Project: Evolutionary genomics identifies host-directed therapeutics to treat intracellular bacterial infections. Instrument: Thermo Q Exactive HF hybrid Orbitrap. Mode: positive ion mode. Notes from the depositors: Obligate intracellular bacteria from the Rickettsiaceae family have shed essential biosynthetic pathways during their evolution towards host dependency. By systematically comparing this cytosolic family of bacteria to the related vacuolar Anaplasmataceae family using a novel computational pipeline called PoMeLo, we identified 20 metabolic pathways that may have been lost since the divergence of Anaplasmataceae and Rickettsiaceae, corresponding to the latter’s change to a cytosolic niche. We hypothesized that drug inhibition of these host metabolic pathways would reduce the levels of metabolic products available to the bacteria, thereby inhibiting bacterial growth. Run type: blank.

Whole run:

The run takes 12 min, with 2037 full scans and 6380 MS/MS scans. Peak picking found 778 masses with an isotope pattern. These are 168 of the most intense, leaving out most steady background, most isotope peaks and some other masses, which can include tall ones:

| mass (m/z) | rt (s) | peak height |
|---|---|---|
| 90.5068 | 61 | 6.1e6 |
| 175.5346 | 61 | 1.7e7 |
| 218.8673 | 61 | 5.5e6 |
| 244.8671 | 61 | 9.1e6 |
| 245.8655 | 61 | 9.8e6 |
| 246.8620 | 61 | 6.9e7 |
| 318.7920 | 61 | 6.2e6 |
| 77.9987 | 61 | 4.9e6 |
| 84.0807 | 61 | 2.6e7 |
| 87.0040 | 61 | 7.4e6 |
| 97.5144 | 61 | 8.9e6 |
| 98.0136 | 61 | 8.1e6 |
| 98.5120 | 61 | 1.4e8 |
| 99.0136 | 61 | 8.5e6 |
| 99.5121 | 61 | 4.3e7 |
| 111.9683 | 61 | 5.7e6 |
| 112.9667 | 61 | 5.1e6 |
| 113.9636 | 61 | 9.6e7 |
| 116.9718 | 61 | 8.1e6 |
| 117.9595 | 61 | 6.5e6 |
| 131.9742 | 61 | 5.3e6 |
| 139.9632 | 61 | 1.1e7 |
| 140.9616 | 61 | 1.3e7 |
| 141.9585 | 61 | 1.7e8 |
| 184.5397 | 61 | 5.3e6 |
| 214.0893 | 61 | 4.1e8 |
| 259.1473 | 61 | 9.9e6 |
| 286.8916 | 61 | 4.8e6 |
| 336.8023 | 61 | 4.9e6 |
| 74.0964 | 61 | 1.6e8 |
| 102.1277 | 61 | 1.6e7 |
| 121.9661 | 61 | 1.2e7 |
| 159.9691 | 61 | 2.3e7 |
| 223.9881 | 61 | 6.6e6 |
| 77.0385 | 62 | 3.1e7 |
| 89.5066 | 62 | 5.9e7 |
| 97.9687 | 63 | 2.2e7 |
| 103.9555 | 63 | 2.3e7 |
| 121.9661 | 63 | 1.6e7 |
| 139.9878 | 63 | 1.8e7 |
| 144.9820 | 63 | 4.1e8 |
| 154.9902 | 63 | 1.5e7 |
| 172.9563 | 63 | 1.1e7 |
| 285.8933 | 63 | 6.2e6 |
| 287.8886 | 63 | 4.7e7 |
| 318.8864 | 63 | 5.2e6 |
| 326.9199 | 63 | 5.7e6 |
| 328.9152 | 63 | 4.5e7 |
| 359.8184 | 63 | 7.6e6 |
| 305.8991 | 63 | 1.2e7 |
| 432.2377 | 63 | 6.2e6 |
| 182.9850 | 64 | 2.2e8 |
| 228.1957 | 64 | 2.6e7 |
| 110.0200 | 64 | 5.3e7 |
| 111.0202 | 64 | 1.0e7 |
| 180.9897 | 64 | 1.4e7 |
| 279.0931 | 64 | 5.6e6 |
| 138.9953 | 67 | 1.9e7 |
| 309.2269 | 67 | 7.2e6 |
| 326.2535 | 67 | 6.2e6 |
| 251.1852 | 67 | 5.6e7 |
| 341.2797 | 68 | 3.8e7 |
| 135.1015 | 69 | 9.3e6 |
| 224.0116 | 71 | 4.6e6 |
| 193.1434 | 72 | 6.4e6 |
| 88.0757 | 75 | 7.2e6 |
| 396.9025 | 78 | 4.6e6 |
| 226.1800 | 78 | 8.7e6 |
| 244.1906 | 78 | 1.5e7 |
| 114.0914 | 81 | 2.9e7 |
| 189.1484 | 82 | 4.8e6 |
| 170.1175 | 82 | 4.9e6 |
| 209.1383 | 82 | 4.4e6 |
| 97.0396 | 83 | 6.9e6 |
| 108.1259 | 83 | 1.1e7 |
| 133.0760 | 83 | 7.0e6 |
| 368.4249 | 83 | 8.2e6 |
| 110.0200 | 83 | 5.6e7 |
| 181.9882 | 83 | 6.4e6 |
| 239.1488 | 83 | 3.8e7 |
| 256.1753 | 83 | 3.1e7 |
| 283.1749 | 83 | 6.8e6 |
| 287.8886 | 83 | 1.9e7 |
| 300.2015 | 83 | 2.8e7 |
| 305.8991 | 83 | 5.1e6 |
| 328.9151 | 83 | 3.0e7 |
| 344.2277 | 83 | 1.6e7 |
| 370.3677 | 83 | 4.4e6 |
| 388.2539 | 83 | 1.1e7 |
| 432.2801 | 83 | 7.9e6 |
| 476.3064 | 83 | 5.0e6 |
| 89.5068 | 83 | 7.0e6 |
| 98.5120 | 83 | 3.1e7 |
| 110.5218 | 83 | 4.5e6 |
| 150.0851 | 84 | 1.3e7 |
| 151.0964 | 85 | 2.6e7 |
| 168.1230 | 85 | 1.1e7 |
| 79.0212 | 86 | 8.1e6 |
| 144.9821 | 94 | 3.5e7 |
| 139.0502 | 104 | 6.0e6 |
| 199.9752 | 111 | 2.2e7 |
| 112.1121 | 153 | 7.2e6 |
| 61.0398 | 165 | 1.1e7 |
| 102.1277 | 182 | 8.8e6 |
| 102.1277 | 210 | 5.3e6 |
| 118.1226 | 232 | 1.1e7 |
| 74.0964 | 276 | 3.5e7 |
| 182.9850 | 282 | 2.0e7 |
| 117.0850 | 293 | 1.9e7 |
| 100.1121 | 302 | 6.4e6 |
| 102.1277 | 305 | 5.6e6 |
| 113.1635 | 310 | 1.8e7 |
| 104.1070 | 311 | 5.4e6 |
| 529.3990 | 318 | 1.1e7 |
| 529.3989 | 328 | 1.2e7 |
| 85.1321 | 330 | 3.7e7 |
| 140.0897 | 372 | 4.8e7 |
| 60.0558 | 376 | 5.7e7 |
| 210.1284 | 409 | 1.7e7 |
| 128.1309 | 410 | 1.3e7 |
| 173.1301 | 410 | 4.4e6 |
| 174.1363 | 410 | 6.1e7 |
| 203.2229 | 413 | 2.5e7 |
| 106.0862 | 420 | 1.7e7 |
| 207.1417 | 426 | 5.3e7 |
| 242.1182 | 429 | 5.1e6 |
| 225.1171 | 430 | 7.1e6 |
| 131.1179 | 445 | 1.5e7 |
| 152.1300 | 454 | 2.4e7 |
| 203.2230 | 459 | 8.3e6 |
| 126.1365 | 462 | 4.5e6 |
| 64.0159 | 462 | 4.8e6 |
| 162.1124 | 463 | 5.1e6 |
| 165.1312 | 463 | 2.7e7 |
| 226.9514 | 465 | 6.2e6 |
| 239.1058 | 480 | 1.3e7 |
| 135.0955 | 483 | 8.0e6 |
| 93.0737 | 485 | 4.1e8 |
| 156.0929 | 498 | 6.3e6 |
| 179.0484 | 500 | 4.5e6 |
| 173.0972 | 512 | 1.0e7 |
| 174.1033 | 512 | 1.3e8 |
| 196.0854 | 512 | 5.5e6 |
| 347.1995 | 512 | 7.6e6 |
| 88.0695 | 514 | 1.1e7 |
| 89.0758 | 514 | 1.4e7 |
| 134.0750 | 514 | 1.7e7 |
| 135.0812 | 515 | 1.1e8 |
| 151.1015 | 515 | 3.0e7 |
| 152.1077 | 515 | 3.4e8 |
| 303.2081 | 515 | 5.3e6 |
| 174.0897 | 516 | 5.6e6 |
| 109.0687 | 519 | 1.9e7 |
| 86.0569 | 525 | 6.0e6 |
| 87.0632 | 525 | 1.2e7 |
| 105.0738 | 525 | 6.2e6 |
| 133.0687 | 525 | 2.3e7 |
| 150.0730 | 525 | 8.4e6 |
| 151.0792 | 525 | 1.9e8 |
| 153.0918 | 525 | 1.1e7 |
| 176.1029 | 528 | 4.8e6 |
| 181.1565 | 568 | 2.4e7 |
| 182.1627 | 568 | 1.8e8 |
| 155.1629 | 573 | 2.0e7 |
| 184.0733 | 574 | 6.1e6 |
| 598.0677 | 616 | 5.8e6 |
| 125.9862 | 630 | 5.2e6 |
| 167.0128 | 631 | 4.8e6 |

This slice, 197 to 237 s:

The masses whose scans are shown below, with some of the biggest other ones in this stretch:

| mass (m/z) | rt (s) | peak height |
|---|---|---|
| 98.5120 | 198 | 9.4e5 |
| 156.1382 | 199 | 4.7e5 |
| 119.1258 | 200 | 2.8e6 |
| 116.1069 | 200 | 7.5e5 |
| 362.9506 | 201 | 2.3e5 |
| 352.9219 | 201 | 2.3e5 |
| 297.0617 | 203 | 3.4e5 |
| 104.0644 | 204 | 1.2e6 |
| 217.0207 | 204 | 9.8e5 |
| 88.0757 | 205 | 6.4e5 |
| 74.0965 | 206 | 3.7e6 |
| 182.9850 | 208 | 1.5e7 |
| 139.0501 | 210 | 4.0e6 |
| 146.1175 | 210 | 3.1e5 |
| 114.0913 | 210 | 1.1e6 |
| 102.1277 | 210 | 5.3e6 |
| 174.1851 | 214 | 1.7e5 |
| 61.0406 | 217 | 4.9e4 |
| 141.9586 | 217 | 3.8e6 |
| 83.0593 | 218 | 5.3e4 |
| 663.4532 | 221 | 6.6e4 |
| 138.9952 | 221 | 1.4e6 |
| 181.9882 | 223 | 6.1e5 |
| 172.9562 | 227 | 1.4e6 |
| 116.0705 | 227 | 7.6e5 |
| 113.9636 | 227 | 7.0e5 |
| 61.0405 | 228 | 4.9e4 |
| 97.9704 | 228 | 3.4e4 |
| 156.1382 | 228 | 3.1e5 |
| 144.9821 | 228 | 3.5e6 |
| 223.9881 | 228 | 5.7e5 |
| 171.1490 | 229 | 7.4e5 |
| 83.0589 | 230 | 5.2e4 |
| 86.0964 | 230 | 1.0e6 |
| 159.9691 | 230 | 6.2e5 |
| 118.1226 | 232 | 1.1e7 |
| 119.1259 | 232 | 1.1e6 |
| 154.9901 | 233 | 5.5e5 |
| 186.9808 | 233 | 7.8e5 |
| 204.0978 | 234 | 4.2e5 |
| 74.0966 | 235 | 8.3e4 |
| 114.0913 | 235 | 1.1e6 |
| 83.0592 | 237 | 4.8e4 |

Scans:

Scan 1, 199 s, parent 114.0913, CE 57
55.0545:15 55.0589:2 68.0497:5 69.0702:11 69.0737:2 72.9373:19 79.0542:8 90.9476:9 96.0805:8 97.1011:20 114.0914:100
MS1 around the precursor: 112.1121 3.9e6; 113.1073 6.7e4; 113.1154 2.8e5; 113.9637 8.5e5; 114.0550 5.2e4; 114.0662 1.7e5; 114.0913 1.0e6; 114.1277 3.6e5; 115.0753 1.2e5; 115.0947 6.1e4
Neutral losses: H2O to 96.0805, H2O + NH3 to 79.0542, CH3NO to 69.0702. Assigned ions: 96.0805 C6H10N+, 69.0702 C5H9+, 55.0545 C4H7+. Ion C6H12NO+, likely [M+H]+ of C6H11NO; structure open. The spectrum may be mixed.

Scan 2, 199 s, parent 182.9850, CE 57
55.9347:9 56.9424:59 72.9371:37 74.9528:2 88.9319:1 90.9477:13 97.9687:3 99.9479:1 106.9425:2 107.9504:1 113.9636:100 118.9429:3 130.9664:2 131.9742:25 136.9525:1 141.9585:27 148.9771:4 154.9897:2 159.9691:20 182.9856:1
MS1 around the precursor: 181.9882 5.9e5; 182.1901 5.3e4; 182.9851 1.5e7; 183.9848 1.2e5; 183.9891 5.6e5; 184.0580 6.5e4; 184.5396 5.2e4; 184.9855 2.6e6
Reads as inorganic or metal-containing ion. Estimated probability 0.80.

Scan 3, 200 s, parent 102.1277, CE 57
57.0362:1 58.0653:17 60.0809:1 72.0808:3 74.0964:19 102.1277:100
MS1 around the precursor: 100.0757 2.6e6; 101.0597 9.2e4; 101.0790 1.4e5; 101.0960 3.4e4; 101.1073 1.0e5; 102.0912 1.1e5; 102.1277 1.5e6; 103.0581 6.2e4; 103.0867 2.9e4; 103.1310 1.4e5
Assigned ions: 74.0964 C4H12N+, 58.0653 C3H8N+. Ion formula C6H16N+; adduct and structure open. Estimated probability 1.00. Class: Organonitrogen compounds.

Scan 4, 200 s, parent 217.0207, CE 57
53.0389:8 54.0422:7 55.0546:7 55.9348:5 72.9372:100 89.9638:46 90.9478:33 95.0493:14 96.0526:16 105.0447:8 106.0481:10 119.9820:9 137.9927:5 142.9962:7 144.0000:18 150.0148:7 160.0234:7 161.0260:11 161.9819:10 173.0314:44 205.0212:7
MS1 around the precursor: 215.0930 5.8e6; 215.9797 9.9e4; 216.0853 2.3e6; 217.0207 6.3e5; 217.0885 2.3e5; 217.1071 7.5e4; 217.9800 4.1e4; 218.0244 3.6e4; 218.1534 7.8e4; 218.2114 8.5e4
Likely iron adduct ion: FeC5H13N4S+. Estimated probability 0.66.

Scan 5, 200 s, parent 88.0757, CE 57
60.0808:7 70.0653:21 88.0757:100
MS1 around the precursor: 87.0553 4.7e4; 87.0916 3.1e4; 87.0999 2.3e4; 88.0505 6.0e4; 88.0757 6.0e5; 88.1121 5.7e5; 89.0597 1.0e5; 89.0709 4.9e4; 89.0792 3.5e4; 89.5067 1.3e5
Fragments: 70.0653 C4H8N+, 60.0808 C3H10N+. Ion C4H10NO+, likely [M+H]+ of C4H9NO; structure open. Estimated probability 0.96.
Ranked candidates for C4H9NO [M+H]+:
Isobutyramide, CC(C)C(N)=O, p=0.08
2-(1-Aziridinyl)ethanol, OCCN1CC1, p=0.05
pyrrolidin-3-ol, OC1CCNC1, p=0.03
not listed, p=0.84

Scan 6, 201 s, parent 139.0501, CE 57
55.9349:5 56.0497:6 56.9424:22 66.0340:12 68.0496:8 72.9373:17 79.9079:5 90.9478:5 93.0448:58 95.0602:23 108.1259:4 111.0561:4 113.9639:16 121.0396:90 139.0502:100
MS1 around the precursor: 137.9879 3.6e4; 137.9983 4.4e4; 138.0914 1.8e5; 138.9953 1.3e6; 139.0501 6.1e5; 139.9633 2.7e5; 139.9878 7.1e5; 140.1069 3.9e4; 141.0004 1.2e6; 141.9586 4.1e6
Fragments: 121.0396 C6H5N2O+, 95.0602 C5H7N2+, 93.0448 C5H5N2+. [M+H]+ of C6H6N2O2. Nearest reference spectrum Urocanic acid, O=C(O)C=Cc1cnc[nH]1; the fit is partial, so an isomer is as likely. Compound class: Organoheterocyclic compounds / Azoles.

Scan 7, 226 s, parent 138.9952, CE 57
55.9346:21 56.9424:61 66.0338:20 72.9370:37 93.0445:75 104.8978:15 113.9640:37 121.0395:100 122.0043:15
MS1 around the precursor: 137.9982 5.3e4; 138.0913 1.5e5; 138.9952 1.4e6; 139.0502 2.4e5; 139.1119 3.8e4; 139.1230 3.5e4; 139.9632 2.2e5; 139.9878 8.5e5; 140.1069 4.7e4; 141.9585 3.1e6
Reads as inorganic or metal-containing ion. A better scan would help confirm this. Estimated probability 0.78.

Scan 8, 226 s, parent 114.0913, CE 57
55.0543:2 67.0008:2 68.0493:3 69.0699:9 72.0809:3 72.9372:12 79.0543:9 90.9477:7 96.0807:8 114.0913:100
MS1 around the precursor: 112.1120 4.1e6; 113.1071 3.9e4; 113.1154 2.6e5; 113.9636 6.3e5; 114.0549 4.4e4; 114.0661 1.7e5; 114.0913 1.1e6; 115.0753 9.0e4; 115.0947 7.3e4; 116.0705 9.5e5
Neutral losses: H2O to 96.0807, H2O + NH3 to 79.0543, C2H2O to 72.0809, CH3NO to 69.0699. Fragments: 96.0807 C6H10N+, 79.0543 C6H7+, 69.0699 C5H9+. Tentatively Caprolactam, OC1=NCCCCC1 (C6H11NO, [M+H]+). Estimated probability 0.65.
Ranked candidates:
Caprolactam, OC1=NCCCCC1 as [M+H]+, p=0.65
Aminocaproic acid, NCCCCCC(=O)O as [M+H-H2O]+, p=0.04
not listed, p=0.31

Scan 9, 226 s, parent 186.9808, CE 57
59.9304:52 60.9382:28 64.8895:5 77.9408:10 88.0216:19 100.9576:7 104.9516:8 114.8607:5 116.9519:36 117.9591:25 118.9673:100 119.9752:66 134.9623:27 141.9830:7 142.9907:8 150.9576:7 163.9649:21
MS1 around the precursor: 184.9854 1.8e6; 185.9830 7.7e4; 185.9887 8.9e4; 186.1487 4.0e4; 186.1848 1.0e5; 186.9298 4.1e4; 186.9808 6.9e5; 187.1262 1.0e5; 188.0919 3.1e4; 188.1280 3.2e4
Reads as inorganic or metal-containing ion. Estimated probability 0.80.

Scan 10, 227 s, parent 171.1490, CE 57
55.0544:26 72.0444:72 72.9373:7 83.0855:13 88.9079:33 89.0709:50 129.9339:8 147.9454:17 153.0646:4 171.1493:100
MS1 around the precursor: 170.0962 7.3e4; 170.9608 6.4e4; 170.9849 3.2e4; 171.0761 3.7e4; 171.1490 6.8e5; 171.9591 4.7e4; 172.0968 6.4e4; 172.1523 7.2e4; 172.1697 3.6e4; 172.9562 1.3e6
Fragment formulas: 89.0709 C3H9N2O+, 83.0855 C6H11+, 72.0444 C3H6NO+, 55.0544 C4H7+. Likely 3-Cyclohexyl-1,1-dimethylurea, CN(C)C(=O)NC1CCCCC1 (C9H18N2O, [M+H]+). Estimated probability 0.71.
Ranked candidates for C9H18N2O [M+H]+:
3-Cyclohexyl-1,1-dimethylurea, CN(C)C(=O)NC1CCCCC1, p=0.71
not listed, p=0.29

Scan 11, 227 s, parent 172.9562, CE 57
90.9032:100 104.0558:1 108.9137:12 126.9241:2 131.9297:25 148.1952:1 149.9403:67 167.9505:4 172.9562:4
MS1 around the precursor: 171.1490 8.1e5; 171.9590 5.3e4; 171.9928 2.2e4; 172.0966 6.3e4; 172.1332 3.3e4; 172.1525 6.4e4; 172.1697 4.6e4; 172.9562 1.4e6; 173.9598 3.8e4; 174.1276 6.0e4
Reads as inorganic or metal-containing ion. Estimated probability 0.80.

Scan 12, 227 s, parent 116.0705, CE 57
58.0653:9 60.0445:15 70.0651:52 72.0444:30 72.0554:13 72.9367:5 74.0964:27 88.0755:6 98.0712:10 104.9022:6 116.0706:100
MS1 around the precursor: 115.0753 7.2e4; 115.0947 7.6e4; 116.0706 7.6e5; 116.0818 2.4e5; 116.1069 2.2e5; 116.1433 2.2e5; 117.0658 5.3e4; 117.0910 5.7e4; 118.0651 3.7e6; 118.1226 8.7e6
Neutral losses: CO to 88.0755, CH2O2 to 70.0651. Fragments: 72.0444 C3H6NO+, 70.0651 C4H8N+, 60.0445 C2H6NO+, 58.0653 C3H8N+. [M+H]+ of C5H9NO2; a weak lead is Proline, O=C(O)C1CCCN1 or something close to it. Estimated probability 0.53. Class: Carboxylic acids and derivatives.
Ranked candidates for C5H9NO2 [M+H]+:
Proline, O=C(O)C1CCCN1, p=0.37
not listed, p=0.63

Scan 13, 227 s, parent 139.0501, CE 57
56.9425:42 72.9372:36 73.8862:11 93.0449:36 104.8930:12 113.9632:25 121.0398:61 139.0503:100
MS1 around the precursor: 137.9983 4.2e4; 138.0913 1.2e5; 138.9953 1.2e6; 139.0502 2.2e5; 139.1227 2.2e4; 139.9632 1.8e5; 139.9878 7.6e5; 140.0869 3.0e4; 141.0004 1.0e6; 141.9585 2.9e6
Neutral losses: H2O to 121.0398, CH2O2 to 93.0449. Fragments: 121.0398 C6H5N2O+, 93.0449 C5H5N2+. Ion C6H7N2O2+, likely [M+H]+ of C6H6N2O2; structure open. The spectrum may be mixed.

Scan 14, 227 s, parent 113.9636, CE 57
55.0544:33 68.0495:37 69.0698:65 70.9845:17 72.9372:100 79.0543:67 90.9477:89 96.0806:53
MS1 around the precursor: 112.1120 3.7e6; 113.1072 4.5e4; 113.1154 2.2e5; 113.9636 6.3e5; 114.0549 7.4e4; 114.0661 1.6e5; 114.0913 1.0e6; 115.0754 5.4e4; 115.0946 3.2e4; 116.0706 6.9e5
Likely iron adduct ion: FeC2H4NO+. Estimated probability 0.97. The spectrum may be mixed.

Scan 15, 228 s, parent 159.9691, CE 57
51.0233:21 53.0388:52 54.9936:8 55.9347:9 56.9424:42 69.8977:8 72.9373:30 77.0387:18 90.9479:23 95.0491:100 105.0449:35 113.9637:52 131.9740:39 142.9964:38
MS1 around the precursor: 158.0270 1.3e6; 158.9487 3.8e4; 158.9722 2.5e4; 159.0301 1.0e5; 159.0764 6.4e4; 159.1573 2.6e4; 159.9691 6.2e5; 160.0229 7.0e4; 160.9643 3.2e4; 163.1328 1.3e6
Likely iron adduct ion: FeC3H6NO3+. Estimated probability 0.97.

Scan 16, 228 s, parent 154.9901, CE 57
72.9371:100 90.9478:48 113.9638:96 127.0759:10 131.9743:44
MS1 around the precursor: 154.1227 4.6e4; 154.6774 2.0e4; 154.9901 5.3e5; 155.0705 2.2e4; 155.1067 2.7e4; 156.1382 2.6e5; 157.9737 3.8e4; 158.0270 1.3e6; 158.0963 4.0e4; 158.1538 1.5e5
Reads as inorganic or metal-containing ion. Estimated probability 0.80.

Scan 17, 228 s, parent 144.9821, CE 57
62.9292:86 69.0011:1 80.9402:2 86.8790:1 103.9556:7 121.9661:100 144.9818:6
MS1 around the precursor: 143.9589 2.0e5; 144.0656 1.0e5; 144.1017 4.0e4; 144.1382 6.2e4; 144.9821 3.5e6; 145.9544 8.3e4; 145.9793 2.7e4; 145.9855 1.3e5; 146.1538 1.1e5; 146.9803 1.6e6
Reads as inorganic or metal-containing ion. Estimated probability 0.80.

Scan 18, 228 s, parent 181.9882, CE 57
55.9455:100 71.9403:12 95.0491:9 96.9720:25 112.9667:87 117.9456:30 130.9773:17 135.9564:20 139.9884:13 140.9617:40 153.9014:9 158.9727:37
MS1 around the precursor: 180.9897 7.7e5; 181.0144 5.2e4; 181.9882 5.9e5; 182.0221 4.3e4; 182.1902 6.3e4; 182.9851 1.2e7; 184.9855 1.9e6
Reads as inorganic or metal-containing ion. Estimated probability 0.80.

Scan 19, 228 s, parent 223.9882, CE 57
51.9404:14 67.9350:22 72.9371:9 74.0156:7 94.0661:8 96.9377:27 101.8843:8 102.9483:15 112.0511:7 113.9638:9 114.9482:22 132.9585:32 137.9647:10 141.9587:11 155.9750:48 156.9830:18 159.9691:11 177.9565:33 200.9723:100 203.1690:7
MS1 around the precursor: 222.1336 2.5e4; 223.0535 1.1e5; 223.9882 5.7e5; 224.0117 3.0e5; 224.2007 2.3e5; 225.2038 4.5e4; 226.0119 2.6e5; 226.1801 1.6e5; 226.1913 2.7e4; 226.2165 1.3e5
Reads as inorganic or metal-containing ion. Estimated probability 0.80.

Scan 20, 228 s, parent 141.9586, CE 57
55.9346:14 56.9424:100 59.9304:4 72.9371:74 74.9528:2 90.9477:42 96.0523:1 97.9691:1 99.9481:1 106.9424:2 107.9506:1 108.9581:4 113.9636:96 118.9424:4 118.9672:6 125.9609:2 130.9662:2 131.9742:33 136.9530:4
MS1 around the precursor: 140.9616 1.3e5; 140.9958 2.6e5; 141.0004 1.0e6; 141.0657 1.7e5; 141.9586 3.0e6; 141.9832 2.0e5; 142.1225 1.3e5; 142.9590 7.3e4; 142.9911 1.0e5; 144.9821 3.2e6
Reads as inorganic or metal-containing ion. Estimated probability 0.80.

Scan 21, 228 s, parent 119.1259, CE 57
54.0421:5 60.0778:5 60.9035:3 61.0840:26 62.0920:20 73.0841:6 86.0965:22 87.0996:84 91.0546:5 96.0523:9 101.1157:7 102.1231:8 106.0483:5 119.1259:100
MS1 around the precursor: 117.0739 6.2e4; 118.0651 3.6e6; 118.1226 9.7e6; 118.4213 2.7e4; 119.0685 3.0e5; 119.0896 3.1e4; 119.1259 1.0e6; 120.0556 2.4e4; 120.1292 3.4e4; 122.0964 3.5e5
Neutral losses: CH4O to 87.0996. Ion formula C6H16NO+; adduct and structure open. The selected precursor is its M+1 isotope peak.

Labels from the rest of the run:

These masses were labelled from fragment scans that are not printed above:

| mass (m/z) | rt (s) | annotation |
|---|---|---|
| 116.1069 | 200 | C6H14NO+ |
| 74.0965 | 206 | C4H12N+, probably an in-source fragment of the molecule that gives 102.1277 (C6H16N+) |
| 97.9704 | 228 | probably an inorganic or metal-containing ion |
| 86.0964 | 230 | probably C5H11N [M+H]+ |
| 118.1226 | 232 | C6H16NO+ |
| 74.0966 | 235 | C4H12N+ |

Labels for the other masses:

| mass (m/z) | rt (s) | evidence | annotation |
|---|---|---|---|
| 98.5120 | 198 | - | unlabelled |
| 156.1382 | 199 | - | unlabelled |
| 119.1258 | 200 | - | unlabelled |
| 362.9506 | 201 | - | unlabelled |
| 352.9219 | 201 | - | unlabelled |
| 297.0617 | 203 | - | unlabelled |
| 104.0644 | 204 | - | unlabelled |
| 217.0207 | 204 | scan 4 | probably an iron adduct ion |
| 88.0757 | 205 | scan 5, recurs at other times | probably C4H9NO [M+H]+ (perhaps background, or a peak's tail) |
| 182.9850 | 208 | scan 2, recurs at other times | probably an inorganic or metal-containing ion (perhaps background, or a peak's tail) |
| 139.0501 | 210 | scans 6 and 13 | tentatively Urocanic acid or an isomer, C6H6N2O2 [M+H]+ |
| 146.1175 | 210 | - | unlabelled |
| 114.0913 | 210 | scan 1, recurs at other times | probably C6H11NO [M+H]+ (the spectrum may be mixed) (perhaps background, or a peak's tail) |
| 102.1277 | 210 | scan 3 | C6H16N+ |
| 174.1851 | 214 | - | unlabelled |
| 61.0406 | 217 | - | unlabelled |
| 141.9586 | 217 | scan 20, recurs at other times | probably an inorganic or metal-containing ion (perhaps background, or a peak's tail) |
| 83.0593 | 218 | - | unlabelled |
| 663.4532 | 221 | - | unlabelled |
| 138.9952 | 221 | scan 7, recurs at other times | probably an inorganic or metal-containing ion (perhaps background, or a peak's tail) |
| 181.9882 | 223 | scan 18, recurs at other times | probably an inorganic or metal-containing ion (perhaps background, or a peak's tail) |
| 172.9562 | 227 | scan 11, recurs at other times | probably an inorganic or metal-containing ion (perhaps background, or a peak's tail) |
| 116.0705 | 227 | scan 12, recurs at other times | tentatively Proline or an isomer, C5H9NO2 [M+H]+ (perhaps background, or a peak's tail) |
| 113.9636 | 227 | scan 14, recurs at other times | probably an iron adduct ion (perhaps background, or a peak's tail) |
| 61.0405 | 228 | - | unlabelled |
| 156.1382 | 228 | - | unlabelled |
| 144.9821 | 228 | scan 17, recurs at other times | probably an inorganic or metal-containing ion (perhaps background, or a peak's tail) |
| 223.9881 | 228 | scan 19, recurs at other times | probably an inorganic or metal-containing ion (perhaps background, or a peak's tail) |
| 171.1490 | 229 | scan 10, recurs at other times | likely 3-Cyclohexyl-1,1-dimethylurea, C9H18N2O [M+H]+ (perhaps background, or a peak's tail) |
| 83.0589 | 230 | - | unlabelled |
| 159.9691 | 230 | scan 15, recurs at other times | probably an iron adduct ion (perhaps background, or a peak's tail) |
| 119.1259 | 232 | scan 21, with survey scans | probably an isotope peak of 118.1226 |
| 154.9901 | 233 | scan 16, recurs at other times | probably an inorganic or metal-containing ion (perhaps background, or a peak's tail) |
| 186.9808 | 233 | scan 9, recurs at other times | probably an inorganic or metal-containing ion (perhaps background, or a peak's tail) |
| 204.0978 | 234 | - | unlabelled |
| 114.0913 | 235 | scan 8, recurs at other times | tentatively Caprolactam, C6H11NO [M+H]+, usually a lab contaminant (perhaps background, or a peak's tail) |
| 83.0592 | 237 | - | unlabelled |